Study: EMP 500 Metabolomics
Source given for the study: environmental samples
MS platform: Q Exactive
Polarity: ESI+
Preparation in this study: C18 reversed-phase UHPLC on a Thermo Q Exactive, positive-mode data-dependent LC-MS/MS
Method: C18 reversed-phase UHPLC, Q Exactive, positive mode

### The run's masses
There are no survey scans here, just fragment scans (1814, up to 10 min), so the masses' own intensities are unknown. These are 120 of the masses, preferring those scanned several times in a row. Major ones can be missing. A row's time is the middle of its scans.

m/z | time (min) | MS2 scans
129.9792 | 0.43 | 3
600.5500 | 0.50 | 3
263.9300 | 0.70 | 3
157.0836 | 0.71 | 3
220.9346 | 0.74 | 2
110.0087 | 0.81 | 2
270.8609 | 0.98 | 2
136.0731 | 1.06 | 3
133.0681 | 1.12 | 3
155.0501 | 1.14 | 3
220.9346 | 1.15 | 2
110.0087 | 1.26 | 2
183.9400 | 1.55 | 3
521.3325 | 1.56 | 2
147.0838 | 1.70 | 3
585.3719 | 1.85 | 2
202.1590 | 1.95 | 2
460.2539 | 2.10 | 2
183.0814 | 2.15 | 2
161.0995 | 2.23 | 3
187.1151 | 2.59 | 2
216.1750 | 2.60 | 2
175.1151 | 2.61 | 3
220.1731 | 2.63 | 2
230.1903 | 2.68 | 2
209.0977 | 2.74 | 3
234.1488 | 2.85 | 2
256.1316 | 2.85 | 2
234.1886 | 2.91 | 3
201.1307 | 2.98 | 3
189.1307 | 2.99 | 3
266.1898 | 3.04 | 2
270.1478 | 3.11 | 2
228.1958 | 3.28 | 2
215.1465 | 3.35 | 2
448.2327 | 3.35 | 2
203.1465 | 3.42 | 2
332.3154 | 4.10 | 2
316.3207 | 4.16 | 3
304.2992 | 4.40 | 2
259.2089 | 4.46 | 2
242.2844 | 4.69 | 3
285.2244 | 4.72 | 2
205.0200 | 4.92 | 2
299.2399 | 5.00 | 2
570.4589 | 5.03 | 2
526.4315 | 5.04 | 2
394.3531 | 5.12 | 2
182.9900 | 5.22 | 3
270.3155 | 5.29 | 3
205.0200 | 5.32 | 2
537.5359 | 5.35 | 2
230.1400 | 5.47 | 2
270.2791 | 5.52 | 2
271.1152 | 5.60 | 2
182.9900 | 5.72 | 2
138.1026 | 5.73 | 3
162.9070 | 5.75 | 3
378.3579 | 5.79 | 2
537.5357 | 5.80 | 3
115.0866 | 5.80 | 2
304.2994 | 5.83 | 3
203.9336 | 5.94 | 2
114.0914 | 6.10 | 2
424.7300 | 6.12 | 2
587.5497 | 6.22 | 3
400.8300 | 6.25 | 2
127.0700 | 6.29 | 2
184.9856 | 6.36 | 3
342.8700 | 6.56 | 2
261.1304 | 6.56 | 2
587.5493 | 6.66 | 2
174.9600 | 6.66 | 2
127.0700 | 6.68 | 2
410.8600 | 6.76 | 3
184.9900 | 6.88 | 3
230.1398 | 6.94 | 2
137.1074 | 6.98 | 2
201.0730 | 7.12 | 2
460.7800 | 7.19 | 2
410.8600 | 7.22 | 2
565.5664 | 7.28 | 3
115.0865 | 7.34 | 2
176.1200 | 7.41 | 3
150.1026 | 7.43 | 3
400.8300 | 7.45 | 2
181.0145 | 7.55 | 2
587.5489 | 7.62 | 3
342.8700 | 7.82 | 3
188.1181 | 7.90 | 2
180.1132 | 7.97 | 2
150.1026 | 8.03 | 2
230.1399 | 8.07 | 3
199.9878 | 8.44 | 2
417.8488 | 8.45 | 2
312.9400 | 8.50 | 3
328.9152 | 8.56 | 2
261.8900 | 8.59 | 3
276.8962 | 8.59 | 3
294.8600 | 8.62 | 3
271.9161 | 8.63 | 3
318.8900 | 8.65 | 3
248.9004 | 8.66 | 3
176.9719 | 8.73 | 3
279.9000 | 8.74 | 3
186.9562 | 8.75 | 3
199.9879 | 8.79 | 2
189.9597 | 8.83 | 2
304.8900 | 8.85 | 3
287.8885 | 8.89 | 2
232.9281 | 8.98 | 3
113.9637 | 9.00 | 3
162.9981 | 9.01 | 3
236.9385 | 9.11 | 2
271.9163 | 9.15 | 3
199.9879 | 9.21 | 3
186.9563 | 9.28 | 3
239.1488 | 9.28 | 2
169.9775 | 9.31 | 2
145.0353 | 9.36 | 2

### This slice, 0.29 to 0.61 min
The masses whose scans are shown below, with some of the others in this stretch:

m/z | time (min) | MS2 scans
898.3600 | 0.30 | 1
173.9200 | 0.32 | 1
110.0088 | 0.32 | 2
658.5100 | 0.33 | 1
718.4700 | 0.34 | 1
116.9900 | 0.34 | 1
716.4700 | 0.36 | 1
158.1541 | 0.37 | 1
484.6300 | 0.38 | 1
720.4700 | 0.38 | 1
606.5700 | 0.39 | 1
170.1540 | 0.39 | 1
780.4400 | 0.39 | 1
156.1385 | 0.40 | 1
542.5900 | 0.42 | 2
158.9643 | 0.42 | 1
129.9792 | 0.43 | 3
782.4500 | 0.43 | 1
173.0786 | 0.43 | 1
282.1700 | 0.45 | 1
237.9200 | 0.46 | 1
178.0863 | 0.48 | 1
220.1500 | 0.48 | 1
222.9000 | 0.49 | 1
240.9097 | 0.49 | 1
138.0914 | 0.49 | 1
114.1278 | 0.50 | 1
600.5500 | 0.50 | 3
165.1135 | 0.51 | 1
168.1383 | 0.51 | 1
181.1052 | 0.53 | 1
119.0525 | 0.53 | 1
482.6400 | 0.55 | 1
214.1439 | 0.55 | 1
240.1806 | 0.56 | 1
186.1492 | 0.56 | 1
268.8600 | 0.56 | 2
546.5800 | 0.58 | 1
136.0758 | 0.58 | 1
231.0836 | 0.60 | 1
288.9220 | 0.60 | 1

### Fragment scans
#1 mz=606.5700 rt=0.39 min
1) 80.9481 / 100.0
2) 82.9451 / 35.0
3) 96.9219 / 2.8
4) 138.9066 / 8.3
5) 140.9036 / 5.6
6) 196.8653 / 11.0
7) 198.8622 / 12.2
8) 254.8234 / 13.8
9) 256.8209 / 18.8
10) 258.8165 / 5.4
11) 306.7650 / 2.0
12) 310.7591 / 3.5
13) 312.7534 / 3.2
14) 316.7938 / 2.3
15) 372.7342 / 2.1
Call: Likely inorganic or metal-containing ion. Confidence 0.80.

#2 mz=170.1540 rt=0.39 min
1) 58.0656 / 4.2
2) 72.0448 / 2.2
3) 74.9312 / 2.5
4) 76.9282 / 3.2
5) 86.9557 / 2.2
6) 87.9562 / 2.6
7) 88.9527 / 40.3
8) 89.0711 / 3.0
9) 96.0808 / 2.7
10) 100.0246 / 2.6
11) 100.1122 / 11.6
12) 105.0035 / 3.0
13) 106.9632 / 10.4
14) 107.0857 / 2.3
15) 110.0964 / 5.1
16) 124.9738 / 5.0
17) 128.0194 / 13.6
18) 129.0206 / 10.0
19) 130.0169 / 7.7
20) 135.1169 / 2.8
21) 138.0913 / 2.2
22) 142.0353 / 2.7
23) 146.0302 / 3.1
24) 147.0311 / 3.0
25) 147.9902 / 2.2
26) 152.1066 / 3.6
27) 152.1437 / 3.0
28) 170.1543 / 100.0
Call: C10H20NO+; most likely C10H19NO as [M+H]+. No structure assigned.

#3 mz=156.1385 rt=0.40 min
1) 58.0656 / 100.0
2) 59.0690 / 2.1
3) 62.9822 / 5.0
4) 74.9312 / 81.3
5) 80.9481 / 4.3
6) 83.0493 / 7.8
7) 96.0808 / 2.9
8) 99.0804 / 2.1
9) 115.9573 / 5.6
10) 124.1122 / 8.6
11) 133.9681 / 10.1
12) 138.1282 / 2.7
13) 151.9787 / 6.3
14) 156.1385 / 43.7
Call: [M+H]+ of C9H17NO; best candidate, uncertain: Triacetonamine, CC1(C)CC(=O)CC(C)(C)N1. Confidence 0.65.
Annotated peaks:
156.1385 precursor
124.1122 C8H14N+
83.0493 C5H7O+
58.0656 C3H8N+
Structure candidates for C9H17NO [M+H]+, most likely first:
0.65 Triacetonamine, CC1(C)CC(=O)CC(C)(C)N1
0.03 2,2,6,6-tetramethylpiperidin-3-one, CC1(C)CCC(=O)C(C)(C)N1
0.32 not listed

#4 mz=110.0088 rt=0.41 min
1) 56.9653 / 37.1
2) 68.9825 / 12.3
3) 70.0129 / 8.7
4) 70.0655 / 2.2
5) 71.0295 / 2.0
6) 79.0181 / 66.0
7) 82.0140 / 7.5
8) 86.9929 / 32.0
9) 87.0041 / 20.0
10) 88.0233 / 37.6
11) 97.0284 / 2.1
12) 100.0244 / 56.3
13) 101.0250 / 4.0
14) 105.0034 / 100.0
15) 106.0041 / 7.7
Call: Likely magnesium adduct ion: MgC3H4NO2+. A better scan would help confirm this. Confidence 0.94.

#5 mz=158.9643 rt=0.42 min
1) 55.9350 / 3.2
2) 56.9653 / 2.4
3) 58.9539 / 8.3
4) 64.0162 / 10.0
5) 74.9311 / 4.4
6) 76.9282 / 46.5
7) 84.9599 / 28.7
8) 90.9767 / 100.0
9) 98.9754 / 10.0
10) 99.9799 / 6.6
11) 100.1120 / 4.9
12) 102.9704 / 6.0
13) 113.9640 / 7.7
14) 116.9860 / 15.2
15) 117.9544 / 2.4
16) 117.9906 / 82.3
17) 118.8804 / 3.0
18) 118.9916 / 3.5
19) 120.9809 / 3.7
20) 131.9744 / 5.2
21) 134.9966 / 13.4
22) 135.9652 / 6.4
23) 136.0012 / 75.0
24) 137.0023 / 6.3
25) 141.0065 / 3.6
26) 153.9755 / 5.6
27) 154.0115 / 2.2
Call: Likely salt cluster ion. Confidence 0.80.

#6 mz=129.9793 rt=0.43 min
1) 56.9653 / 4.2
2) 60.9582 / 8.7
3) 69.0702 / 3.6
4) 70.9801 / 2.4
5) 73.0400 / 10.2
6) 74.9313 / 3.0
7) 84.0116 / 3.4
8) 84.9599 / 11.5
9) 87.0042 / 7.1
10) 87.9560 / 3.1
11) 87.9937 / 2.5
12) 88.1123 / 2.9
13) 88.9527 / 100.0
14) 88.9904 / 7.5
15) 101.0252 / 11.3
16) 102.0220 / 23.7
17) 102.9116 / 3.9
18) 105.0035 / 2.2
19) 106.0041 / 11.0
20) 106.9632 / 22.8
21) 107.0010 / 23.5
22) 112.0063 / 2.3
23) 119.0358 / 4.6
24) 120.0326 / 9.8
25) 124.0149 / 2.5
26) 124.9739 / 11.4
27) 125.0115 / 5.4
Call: Likely nickel adduct ion: NiC3H6NO+. Confidence 0.81.

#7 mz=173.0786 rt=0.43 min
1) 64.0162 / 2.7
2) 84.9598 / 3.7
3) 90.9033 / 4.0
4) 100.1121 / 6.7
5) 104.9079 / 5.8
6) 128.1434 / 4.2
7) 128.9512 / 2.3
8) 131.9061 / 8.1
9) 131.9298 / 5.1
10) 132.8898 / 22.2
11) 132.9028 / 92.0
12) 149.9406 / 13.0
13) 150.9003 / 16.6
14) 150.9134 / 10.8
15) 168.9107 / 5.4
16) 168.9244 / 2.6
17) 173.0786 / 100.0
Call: Best ion formula, uncertain: C6H14NaO4+. A better scan would help confirm this. Much of the strong signal is not assigned to this ion.

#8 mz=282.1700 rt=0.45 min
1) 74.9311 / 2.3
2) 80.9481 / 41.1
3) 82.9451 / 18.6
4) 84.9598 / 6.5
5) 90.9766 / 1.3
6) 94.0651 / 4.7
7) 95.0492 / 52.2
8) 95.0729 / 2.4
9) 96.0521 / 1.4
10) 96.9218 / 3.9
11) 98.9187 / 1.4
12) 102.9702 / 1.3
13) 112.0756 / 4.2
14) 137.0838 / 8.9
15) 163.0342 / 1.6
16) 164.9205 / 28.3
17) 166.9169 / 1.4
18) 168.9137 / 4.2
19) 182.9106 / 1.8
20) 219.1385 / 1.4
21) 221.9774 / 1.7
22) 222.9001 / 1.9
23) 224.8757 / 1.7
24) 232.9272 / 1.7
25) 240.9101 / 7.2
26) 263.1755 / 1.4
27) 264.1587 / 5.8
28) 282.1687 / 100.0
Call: C15H24NO4+; most likely C15H23NO4 as [M+H]+. No structure assigned.

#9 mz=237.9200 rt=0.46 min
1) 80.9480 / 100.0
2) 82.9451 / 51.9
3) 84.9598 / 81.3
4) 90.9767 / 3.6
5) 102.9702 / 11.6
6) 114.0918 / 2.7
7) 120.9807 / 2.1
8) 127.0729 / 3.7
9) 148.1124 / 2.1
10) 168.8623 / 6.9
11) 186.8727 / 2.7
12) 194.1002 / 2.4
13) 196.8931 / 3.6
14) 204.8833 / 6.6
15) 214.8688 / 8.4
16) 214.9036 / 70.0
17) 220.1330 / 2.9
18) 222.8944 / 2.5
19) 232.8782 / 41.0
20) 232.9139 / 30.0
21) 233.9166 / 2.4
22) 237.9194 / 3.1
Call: Likely inorganic or metal-containing ion. Confidence 0.80.

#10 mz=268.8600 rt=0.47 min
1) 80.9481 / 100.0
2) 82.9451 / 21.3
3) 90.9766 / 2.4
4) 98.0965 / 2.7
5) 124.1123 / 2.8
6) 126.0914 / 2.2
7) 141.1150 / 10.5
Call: Likely inorganic or metal-containing ion. Confidence 0.80.

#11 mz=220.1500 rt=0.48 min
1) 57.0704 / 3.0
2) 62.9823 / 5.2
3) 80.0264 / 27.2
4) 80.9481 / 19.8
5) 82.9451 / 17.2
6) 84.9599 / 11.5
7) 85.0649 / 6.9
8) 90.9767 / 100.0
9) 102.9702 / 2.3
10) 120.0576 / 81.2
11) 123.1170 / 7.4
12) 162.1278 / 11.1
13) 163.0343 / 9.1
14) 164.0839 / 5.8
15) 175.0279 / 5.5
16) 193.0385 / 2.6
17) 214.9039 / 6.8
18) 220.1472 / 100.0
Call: Unassigned.

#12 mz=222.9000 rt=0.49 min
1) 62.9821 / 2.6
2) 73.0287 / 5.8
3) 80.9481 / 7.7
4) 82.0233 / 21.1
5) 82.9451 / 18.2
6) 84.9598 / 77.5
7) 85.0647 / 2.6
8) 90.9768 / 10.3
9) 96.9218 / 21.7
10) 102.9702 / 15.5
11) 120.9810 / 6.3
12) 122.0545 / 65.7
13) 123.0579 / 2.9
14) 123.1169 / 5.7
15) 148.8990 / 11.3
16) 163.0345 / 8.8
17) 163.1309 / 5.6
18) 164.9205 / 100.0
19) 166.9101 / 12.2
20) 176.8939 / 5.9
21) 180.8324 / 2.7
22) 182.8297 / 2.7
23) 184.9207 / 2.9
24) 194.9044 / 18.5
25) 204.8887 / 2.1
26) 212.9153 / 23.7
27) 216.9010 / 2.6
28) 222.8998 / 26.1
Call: Precursor loses CO to 194.9044, C2H2O3 to 148.8990.

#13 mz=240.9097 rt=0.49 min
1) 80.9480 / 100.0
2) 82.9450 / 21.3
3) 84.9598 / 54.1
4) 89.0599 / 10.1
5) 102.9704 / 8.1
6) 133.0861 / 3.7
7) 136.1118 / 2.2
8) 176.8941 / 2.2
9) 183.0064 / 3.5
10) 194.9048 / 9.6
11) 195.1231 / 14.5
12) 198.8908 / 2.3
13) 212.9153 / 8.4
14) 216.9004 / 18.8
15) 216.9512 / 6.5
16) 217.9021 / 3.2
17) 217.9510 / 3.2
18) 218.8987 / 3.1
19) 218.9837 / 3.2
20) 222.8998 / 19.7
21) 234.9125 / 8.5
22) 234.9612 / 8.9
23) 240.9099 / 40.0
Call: Likely inorganic or metal-containing ion. Confidence 0.80.

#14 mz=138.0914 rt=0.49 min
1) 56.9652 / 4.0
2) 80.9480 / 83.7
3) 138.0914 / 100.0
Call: The ion is C8H12NO+.

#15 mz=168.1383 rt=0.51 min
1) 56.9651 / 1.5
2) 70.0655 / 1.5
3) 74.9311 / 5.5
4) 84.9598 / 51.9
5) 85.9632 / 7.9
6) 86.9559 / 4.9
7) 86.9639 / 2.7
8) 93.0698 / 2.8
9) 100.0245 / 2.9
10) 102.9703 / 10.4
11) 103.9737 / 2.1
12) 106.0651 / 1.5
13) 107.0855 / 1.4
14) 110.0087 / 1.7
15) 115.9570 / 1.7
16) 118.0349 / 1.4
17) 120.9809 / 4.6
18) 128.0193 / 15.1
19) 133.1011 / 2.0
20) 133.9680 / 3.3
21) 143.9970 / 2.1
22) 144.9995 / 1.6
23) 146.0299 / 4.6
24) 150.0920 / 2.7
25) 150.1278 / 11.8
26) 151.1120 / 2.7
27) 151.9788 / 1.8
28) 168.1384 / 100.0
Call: The ion is C10H18NO+.

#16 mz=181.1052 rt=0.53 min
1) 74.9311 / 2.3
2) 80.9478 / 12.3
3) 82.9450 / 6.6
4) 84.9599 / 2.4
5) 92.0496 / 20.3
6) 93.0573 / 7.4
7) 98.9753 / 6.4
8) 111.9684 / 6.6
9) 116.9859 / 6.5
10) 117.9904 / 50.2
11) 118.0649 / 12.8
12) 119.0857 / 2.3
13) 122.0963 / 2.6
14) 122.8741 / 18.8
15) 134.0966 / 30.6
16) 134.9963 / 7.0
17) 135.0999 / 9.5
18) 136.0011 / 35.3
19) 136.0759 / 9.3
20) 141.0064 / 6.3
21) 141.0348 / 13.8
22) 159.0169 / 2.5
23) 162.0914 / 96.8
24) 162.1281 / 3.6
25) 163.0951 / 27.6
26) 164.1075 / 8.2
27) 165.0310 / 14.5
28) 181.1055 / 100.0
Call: The ion is C10H14NO2+. The selected precursor is its M+1 isotope peak.

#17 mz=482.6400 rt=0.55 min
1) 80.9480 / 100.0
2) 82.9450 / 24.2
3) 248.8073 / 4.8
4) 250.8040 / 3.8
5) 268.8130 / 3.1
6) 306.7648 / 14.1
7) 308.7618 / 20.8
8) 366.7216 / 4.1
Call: Likely inorganic or metal-containing ion. Confidence 0.80.

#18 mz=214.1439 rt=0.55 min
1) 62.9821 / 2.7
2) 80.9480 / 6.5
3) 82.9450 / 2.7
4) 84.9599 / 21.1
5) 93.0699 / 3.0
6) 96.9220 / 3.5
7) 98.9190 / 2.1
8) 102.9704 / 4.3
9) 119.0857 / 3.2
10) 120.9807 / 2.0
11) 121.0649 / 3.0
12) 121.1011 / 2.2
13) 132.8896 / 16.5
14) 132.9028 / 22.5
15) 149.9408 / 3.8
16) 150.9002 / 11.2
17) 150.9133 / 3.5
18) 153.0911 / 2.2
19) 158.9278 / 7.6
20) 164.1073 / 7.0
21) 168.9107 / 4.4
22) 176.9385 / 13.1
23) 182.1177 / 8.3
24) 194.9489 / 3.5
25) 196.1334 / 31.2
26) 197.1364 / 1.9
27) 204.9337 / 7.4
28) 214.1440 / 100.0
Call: The ion is C11H20NO3+.

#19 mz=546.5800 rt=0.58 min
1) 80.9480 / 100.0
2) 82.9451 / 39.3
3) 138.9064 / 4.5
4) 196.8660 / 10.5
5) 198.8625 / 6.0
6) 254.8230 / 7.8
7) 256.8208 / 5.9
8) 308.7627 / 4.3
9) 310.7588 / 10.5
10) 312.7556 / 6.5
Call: Likely inorganic or metal-containing ion. Confidence 0.65.

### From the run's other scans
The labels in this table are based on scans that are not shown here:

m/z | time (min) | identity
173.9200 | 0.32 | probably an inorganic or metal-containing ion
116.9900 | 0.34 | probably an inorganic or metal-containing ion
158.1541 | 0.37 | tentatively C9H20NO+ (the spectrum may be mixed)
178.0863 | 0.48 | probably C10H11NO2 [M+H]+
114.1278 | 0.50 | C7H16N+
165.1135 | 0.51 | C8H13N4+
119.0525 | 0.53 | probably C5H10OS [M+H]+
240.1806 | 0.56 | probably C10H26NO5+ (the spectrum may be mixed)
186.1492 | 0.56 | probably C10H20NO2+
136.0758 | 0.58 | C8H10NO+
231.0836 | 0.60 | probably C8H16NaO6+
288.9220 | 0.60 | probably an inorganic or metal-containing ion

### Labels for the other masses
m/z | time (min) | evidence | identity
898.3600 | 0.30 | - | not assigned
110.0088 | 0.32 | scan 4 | probably a magnesium adduct ion
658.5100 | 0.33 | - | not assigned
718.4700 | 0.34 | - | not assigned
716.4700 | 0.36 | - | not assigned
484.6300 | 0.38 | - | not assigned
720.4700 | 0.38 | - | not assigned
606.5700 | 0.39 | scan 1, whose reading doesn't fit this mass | not assigned
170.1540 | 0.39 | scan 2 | probably C10H19NO [M+H]+
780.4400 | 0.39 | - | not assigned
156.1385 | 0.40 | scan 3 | tentatively Triacetonamine, C9H17NO [M+H]+, usually a lab contaminant
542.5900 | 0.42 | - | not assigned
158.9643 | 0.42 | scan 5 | probably a salt cluster ion
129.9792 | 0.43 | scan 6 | probably a nickel adduct ion
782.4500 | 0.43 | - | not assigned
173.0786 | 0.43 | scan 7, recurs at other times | tentatively C6H14NaO4+ (the spectrum may be mixed) (perhaps background, or a peak's tail)
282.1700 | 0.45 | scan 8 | probably C15H23NO4 [M+H]+
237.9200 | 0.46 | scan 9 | probably an inorganic or metal-containing ion
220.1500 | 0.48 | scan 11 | not assigned
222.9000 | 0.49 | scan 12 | not assigned
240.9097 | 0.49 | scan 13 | probably an inorganic or metal-containing ion
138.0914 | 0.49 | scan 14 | probably C8H12NO+
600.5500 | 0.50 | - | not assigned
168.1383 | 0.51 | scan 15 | probably C10H18NO+
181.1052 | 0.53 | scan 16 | perhaps an isotope peak of C10H14NO2+
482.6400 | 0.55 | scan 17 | probably an inorganic or metal-containing ion
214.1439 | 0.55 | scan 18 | probably C11H20NO3+
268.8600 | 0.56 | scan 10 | probably an inorganic or metal-containing ion
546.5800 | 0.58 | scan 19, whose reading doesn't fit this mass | not assigned